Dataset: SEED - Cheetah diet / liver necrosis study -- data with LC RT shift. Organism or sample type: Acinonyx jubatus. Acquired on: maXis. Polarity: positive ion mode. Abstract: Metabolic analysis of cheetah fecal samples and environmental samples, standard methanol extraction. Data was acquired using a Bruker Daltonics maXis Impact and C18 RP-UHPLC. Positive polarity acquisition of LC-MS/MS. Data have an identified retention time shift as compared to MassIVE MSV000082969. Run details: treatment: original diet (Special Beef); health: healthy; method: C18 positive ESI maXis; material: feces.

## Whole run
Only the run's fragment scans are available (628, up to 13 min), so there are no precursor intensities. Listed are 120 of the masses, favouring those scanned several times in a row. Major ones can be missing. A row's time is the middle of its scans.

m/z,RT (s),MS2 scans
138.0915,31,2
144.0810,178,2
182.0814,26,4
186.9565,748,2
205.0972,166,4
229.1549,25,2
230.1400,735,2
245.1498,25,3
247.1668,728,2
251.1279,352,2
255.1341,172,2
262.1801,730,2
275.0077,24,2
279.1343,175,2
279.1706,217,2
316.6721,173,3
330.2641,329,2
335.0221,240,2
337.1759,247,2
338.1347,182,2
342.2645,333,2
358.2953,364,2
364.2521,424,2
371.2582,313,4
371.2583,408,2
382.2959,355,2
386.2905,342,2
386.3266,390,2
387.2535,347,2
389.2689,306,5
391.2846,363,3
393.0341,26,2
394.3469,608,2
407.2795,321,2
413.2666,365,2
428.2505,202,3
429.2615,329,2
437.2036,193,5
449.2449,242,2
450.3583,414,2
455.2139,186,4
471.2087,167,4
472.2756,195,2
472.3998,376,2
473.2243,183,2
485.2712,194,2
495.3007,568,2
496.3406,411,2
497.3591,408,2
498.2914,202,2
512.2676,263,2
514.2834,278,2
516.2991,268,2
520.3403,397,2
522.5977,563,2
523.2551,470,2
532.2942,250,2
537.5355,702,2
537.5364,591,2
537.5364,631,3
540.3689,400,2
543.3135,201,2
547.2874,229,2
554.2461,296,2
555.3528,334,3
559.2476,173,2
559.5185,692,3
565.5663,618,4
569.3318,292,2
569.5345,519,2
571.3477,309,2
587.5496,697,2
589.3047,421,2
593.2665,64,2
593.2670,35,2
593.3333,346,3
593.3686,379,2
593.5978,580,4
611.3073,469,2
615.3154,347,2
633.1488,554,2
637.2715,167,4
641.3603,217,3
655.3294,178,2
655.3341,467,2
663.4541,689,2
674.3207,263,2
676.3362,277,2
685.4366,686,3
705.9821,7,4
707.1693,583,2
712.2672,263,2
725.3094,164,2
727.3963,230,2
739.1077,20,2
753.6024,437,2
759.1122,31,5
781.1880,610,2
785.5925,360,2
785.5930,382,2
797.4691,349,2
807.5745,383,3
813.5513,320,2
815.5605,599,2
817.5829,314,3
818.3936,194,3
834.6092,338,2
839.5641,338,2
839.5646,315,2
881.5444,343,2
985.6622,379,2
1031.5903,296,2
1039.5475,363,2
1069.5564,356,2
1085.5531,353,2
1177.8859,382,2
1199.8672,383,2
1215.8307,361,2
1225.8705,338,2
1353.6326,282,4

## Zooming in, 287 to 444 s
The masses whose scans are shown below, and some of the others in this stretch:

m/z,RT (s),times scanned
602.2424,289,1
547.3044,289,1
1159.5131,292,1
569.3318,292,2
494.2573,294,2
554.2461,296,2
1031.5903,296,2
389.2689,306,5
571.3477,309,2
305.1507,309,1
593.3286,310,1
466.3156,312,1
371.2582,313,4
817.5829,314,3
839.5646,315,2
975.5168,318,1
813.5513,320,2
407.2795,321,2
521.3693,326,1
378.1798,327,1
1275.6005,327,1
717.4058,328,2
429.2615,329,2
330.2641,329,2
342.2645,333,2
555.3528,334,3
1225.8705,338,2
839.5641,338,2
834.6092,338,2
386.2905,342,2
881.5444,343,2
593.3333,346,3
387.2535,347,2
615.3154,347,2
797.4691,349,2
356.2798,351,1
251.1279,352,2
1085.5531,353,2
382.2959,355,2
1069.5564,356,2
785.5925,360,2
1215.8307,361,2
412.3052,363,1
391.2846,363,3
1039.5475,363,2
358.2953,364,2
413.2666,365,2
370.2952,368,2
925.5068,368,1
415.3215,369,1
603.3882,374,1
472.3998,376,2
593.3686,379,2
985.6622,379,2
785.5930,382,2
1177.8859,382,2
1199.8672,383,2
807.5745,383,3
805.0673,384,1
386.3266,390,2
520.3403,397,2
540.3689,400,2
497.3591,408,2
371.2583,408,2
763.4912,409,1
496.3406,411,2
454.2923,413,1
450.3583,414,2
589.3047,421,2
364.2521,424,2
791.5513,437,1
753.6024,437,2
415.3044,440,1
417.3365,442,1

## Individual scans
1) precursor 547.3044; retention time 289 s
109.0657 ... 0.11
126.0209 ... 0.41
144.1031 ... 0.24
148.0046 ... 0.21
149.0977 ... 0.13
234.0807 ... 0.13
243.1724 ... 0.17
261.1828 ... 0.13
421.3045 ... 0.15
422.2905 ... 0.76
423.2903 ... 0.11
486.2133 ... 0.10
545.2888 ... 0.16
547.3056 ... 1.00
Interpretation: Best ion formula, uncertain: C26H47N2O8S+. Another ion of the same compound would help confirm this. (p = 0.61)

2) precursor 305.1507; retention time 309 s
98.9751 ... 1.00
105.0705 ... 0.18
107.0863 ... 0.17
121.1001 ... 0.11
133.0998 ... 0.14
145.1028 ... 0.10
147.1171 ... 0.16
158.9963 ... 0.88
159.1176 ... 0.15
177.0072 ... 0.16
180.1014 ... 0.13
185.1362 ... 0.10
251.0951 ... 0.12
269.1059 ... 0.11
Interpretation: Small ions: 147.1171 C11H15+. Formula: undetermined. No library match.

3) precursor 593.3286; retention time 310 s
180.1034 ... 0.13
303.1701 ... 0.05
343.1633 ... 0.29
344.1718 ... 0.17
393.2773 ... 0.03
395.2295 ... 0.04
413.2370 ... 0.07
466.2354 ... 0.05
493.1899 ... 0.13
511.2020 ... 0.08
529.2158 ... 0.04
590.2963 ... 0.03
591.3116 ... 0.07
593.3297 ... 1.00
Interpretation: Ion formula C30H50NaO10+; adduct and structure open. Another ion of the same compound would help confirm this.

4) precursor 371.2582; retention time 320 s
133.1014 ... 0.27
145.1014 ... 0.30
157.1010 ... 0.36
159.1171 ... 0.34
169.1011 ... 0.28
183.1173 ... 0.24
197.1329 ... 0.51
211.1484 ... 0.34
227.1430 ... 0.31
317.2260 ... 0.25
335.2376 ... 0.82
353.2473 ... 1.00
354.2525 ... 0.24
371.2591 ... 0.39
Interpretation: Ion formula C24H35O3+; adduct and structure open. (p = 1.00) Likely class: Steroids and steroid derivatives. May be an in-source fragment.

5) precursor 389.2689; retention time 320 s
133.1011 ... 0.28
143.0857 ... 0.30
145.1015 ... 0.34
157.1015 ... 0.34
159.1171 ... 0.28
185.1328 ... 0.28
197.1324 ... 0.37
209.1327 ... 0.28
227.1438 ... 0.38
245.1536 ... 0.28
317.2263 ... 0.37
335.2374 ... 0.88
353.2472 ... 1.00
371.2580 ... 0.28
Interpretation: Ion formula C24H37O4+; adduct and structure open. (p = 1.00) Likely class: Steroids and steroid derivatives.

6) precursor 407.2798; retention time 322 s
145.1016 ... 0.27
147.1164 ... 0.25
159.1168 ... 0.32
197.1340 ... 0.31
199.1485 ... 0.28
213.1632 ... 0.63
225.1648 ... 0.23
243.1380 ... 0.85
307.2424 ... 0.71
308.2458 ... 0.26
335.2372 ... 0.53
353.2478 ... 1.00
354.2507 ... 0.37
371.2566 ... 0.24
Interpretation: C24H38O5, seen as [M+H]+. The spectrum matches 3-alpha-7-beta-12-keto, CC(CCC(=O)O)C1CCC2C3C(O)CC4CC(O)CCC4(C)C3CC(=O)C12C (MSI level 2). No standard was run, so an isomer is possible. Belongs to Steroids and steroid derivatives.

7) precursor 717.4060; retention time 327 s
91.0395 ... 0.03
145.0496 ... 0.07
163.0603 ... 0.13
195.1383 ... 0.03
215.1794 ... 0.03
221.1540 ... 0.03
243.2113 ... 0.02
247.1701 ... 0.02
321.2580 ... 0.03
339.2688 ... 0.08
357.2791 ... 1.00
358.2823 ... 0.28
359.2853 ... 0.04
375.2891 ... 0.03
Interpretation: Ion formula C36H61O14+; adduct and structure open. (p = 0.98) Likely class: Steroids and steroid derivatives.

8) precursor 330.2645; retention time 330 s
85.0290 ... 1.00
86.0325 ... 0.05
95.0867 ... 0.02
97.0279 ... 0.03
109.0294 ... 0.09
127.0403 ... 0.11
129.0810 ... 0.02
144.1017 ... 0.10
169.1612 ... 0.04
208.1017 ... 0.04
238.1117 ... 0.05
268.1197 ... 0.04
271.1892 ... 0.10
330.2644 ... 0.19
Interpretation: Lipid: CAR 11:0 (C18H35NO4, [M+H]+). Branching and the place of the chain on the backbone are not determined.

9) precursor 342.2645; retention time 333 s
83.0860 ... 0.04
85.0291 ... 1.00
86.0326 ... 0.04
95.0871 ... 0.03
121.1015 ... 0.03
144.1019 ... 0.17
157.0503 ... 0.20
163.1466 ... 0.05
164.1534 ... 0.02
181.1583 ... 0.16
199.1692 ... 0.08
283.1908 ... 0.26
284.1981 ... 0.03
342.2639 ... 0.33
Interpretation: CAR 12:1, C19H35NO4, [M+H]+; acylcarnitine by its class-specific fragments. The chain is known only by its carbons and double bonds.

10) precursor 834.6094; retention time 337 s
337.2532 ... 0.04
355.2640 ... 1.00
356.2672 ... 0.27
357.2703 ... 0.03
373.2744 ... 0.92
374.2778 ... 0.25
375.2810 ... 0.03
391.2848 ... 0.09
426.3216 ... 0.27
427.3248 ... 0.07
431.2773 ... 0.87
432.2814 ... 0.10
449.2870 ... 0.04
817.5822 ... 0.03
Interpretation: Ion formula C48H84NO10+; adduct and structure open. (p = 0.97)

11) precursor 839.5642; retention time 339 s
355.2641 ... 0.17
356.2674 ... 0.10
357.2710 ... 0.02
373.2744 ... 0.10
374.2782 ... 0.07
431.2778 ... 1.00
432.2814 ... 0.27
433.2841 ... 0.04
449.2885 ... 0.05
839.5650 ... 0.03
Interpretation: Ion formula C48H80NaO10+; adduct and structure open. (p = 1.00) Likely class: Steroids and steroid derivatives.

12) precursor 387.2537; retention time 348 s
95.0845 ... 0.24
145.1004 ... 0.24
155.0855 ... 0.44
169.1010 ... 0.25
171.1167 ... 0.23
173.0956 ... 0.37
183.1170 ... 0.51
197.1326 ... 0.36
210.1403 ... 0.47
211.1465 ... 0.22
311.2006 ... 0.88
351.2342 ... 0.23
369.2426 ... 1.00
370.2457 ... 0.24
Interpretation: Ion formula C24H35O4+; adduct and structure open. (p = 1.00). Likely class: Steroids and steroid derivatives.
Candidates, with the chance of each:
  12alpha-hydroxy-3-oxochola-4,6-dien-24-oate, CC(CCC(=O)O)C1CCC2C3C=CC4=CC(=O)CCC4(C)C3CC(O)C12C as [M+H]+ 0.30
  7alpha,12alpha-dihydroxy-3-oxochol-4-en-24-oate, CC(CCC(=O)O)C1CCC2C3C(O)CC4=CC(=O)CCC4(C)C3CC(O)C12C as [M+H-H2O]+ 0.05
  something else 0.65

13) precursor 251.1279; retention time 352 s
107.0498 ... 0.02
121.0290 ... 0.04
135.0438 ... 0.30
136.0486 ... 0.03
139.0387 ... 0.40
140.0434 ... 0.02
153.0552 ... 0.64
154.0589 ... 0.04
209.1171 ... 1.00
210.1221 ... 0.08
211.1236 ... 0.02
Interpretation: C14H19O4+; most likely C14H18O4 as [M+H]+. No structure assigned. (p = 0.79)

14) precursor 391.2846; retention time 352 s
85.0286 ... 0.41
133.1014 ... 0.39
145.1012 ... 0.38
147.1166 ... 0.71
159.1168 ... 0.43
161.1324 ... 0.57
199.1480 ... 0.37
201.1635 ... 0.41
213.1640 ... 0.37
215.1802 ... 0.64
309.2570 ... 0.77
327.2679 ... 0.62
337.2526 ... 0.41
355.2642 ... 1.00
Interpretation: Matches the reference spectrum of 12-Ketolithocholic acid. Formula C24H38O4, ion [M+H]+, structure CC(CCC(=O)O)C1CCC2C3CCC4CC(O)CCC4(C)C3CC(=O)C12C. A positional isomer or stereoisomer could give the same spectrum.

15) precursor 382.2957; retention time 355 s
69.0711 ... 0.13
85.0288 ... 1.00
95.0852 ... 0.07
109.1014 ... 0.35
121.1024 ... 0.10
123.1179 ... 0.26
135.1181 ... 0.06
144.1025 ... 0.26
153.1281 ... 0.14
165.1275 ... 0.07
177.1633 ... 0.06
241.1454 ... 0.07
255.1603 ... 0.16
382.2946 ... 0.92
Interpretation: Level 3: CAR 15:2 | C22H39NO4 | [M+H]+.

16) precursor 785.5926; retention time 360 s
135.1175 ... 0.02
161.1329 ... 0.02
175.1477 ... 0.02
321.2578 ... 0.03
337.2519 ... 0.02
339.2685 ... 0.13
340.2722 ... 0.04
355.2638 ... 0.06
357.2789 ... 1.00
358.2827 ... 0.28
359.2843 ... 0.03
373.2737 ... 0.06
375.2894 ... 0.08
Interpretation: Ion formula C48H81O8+; adduct and structure open. (p = 1.00) Likely class: Steroids and steroid derivatives.

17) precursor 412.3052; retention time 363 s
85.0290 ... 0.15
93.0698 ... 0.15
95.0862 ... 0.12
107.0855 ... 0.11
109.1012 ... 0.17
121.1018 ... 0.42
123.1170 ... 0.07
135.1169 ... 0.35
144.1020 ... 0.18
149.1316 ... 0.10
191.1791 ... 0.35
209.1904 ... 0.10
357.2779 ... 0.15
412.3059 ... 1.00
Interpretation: A weak lead: CAR 16:2;O, C23H41NO5, [M+H]+. (p = 0.52)

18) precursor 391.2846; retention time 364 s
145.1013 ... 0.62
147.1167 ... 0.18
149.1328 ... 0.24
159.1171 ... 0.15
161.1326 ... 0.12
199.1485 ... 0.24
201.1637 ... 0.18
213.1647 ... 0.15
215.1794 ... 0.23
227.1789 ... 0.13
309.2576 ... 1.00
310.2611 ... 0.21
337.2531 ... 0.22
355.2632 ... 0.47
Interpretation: Neutral formula C24H38O4 ([M+H]+); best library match 12-Ketolithocholic acid, SMILES CC(CCC(=O)O)C1CCC2C3CCC4CC(O)CCC4(C)C3CC(=O)C12C. A positional isomer or stereoisomer could give the same spectrum. (Lipids and lipid-like molecules / Steroids and steroid derivatives)

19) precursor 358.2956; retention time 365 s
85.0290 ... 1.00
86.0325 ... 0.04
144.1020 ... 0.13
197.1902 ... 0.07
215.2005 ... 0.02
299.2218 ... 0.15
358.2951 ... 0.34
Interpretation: Level 3: CAR 13:0 | C20H39NO4 | [M+H]+. The spectrum gives chain length, not branching or attachment site.

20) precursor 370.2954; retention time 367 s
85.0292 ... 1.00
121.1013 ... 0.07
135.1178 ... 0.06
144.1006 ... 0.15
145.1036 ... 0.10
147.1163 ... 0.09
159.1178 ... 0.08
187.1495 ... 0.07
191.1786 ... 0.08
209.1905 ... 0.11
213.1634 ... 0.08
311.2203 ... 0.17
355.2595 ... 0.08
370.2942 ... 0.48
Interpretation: Level 3: CAR 14:1 | C21H39NO4 | [M+H]+.

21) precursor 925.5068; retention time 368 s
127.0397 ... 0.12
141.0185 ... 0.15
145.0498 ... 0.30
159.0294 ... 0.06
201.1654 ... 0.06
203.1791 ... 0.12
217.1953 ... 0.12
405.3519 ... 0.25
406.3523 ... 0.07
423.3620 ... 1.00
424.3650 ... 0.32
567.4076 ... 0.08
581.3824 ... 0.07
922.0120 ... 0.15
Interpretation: Small ions: 159.0294 C6H7O5+, 145.0498 C6H9O4+, 141.0185 C6H5O4+. Formula: undetermined. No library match.

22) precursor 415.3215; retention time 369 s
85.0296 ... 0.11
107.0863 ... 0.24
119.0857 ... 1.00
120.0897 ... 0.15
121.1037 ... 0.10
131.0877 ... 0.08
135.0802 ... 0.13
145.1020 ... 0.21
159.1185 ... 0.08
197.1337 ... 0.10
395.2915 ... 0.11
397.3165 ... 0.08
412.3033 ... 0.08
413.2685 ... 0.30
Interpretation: Ion formula C27H43O3+; adduct and structure open. (p = 0.99).
Candidates for C27H42O3 [M+H]+, with the chance of each:
  diosgenin, CC1CCC2(OC1)OC1CC3C4CC=C5CC(O)CCC5(C)C4CCC3(C)C1C2C 0.11
  CC(C)=CC(O)C(O)C(C)C1CCC2C3CCC4CC(=O)C=CC4(C)C3CCC12C 0.07
  20S-Hydroxycholest-1-en-3,16-dione, CC(C)CCCC(C)(O)C1C(=O)CC2C3CCC4CC(=O)C=CC4(C)C3CCC21C 0.03
  something else 0.79

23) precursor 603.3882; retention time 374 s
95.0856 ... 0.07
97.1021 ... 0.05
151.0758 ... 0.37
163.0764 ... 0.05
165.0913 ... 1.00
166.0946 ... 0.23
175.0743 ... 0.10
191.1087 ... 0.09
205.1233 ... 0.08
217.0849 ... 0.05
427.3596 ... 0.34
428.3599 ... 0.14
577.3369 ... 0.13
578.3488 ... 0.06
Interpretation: Small ions: 165.0913 C10H13O2+, 151.0758 C9H11O2+, 95.0856 C7H11+. Formula: undetermined. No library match.

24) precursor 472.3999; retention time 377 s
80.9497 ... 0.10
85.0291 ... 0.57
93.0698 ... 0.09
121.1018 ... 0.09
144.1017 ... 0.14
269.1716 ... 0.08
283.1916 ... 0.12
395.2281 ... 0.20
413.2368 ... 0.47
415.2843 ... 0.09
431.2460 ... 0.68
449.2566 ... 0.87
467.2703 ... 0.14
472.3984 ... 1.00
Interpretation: acylcarnitine; CAR 20:0;O; C27H53NO5; [M+H]+. The places of the oxygens and of any double bond are not determined.

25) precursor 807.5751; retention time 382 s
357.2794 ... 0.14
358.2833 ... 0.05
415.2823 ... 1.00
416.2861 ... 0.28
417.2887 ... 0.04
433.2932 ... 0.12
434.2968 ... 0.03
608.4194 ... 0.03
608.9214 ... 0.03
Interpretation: Ion formula C48H80NaO8+; adduct and structure open. (p = 1.00) Likely class: Steroids and steroid derivatives.

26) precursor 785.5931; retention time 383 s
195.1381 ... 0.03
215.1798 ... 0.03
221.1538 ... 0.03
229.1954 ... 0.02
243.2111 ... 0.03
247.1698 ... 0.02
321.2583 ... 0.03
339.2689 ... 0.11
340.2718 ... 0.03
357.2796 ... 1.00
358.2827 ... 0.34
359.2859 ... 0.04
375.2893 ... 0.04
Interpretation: Ion formula C48H81O8+; adduct and structure open. (p = 1.00) Likely class: Steroids and steroid derivatives.

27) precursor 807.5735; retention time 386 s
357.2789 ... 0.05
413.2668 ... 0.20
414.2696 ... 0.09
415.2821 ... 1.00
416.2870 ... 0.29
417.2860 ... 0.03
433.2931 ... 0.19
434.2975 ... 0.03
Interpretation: Ion formula C48H80NaO8+; adduct and structure open. (p = 1.00)

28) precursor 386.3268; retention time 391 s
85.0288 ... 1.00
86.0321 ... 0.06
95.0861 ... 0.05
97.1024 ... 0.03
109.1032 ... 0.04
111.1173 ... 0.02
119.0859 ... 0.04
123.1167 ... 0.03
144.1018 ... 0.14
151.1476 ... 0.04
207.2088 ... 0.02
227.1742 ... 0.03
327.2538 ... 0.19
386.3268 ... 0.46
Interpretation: [M+H]+ of CAR 15:0, C22H43NO4 (rule-based lipid annotation). The spectrum gives chain length, not branching or attachment site.

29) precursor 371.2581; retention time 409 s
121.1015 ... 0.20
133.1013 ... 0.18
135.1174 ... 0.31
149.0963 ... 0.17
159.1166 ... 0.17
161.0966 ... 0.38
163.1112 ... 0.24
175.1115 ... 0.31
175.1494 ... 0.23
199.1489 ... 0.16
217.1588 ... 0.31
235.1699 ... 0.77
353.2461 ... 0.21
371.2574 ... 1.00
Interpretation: Likely 3-oxochola-4,6-dien-24-oate, CC(CCC(=O)O)C1CCC2C3C=CC4=CC(=O)CCC4(C)C3CCC12C (C24H34O3, [M+H]+). (p = 0.86). Likely class: Steroids and steroid derivatives.
Candidates for C24H34O3 [M+H]+, with the chance of each:
  3-oxochola-4,6-dien-24-oate, CC(CCC(=O)O)C1CCC2C3C=CC4=CC(=O)CCC4(C)C3CCC12C 0.86
  C=CCC1CC2=CC(=O)CCC2(C)C2CCC3(C)C(CC(=O)O)CCC3C12 0.03
  something else 0.11

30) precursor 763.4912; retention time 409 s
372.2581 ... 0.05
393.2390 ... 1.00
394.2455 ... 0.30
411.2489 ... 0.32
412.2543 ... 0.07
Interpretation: Comes out with scan 29, and the two masses fit one molecule, C24H34O3, as [M+H]+ there and [2M+Na]+ here. The ion is then C48H68NaO6+.

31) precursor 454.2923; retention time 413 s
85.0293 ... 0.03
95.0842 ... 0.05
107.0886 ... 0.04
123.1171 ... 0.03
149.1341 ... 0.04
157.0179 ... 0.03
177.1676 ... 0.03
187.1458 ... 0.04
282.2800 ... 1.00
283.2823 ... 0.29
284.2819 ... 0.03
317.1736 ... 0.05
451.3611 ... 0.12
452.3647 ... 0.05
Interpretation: A weak lead: LPE 16:0, C21H44NO7P, [M+H]+. A better scan would help confirm this. (p = 0.54)

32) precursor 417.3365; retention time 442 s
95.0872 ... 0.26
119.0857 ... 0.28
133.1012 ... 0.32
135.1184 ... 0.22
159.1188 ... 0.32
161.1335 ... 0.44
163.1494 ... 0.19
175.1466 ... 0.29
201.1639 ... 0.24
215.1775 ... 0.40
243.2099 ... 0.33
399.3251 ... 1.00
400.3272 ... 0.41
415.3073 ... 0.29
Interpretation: Ion formula C27H45O3+; adduct and structure open. A better scan would help confirm this.

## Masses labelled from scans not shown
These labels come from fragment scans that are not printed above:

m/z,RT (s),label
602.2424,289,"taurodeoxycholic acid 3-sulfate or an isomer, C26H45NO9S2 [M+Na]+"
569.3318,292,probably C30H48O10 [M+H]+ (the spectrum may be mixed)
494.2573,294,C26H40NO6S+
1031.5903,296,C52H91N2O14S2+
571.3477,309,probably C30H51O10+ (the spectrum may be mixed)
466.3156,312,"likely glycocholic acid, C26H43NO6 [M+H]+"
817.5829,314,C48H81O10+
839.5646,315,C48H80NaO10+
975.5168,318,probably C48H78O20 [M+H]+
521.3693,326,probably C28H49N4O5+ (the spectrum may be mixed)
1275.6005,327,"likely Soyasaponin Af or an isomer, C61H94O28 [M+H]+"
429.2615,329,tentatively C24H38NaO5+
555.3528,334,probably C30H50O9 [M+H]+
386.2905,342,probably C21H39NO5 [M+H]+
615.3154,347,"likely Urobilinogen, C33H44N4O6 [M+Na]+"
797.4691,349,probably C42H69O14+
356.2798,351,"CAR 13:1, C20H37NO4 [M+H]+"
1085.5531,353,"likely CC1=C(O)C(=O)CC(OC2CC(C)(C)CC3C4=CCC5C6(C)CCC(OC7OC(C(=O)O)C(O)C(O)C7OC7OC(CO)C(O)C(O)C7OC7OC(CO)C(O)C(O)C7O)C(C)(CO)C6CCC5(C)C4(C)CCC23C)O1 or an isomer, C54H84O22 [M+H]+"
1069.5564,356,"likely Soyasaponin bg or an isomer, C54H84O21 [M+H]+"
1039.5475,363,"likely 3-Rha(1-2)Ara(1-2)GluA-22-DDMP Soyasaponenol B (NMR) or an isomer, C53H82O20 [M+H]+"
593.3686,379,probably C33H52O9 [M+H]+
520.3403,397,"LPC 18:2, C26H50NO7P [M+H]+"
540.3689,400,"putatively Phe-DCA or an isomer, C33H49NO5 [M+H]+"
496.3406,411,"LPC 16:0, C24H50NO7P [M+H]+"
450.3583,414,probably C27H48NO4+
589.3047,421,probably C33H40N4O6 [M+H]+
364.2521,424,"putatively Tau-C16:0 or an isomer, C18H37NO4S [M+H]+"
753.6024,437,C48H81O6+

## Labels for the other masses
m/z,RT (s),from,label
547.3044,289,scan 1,tentatively C26H47N2O8S+
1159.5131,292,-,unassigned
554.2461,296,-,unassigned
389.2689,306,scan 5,C24H37O4+
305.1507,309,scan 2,unassigned
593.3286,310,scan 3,probably C30H50NaO10+
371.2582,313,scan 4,C24H35O3+
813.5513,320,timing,probably [2M+H]+ of the molecule that gives 407.2795 (putatively 3-alpha-7-beta-12-keto)
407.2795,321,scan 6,"putatively 3-alpha-7-beta-12-keto, C24H38O5 [M+H]+"
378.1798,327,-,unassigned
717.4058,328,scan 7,C36H61O14+
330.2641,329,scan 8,"CAR 11:0, C18H35NO4 [M+H]+"
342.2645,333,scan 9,"CAR 12:1, C19H35NO4 [M+H]+"
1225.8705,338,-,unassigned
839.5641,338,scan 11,C48H80NaO10+
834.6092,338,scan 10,C48H84NO10+
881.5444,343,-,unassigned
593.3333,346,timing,probably [M+H]+ of the molecule that gives 615.3154 (likely Urobilinogen)
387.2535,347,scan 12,C24H35O4+
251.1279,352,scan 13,probably C14H18O4 [M+H]+
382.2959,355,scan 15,"CAR 15:2, C22H39NO4 [M+H]+"
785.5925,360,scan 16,C48H81O8+
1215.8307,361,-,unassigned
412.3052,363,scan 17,"tentatively CAR 16:2;O, C23H41NO5 [M+H]+"
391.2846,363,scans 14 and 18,"putatively 12-Ketolithocholic acid, C24H38O4 [M+H]+"
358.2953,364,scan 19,"CAR 13:0, C20H39NO4 [M+H]+"
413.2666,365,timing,probably [M+Na]+ of the molecule that gives 391.2846 (putatively 12-Ketolithocholic acid)
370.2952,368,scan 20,"CAR 14:1, C21H39NO4 [M+H]+"
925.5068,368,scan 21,unassigned
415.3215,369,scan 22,C27H43O3+
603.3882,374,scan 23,unassigned
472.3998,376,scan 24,"CAR 20:0;O, C27H53NO5 [M+H]+"
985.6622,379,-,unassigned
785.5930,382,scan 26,C48H81O8+
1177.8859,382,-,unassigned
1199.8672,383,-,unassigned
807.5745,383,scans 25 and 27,C48H80NaO8+
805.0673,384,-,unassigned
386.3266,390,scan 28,"CAR 15:0, C22H43NO4 [M+H]+"
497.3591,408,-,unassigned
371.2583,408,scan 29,"likely 3-oxochola-4,6-dien-24-oate, C24H34O3 [M+H]+"
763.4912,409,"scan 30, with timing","probably [2M+Na]+ of the molecule that gives 371.2583 (likely 3-oxochola-4,6-dien-24-oate)"
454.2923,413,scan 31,"tentatively LPE 16:0, C21H44NO7P [M+H]+"
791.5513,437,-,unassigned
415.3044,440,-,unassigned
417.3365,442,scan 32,probably C27H45O3+

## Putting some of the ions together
- At 321 s, 2 masses probably come from one molecule, putatively 3-alpha-7-beta-12-keto (C24H38O5): 407.2795 [M+H]+ and 813.5513 [2M+H]+.
- At 347 s, 2 masses probably come from one molecule, likely Urobilinogen (C33H44N4O6): 615.3154 [M+Na]+ and 593.3333 [M+H]+.
- At 363 s, 2 masses probably come from one molecule, putatively 12-Ketolithocholic acid (C24H38O4): 391.2846 [M+H]+ and 413.2666 [M+Na]+.
- At 408 s, 2 masses probably come from one molecule, likely 3-oxochola-4,6-dien-24-oate (C24H34O3): 371.2583 [M+H]+ and 763.4912 [2M+Na]+.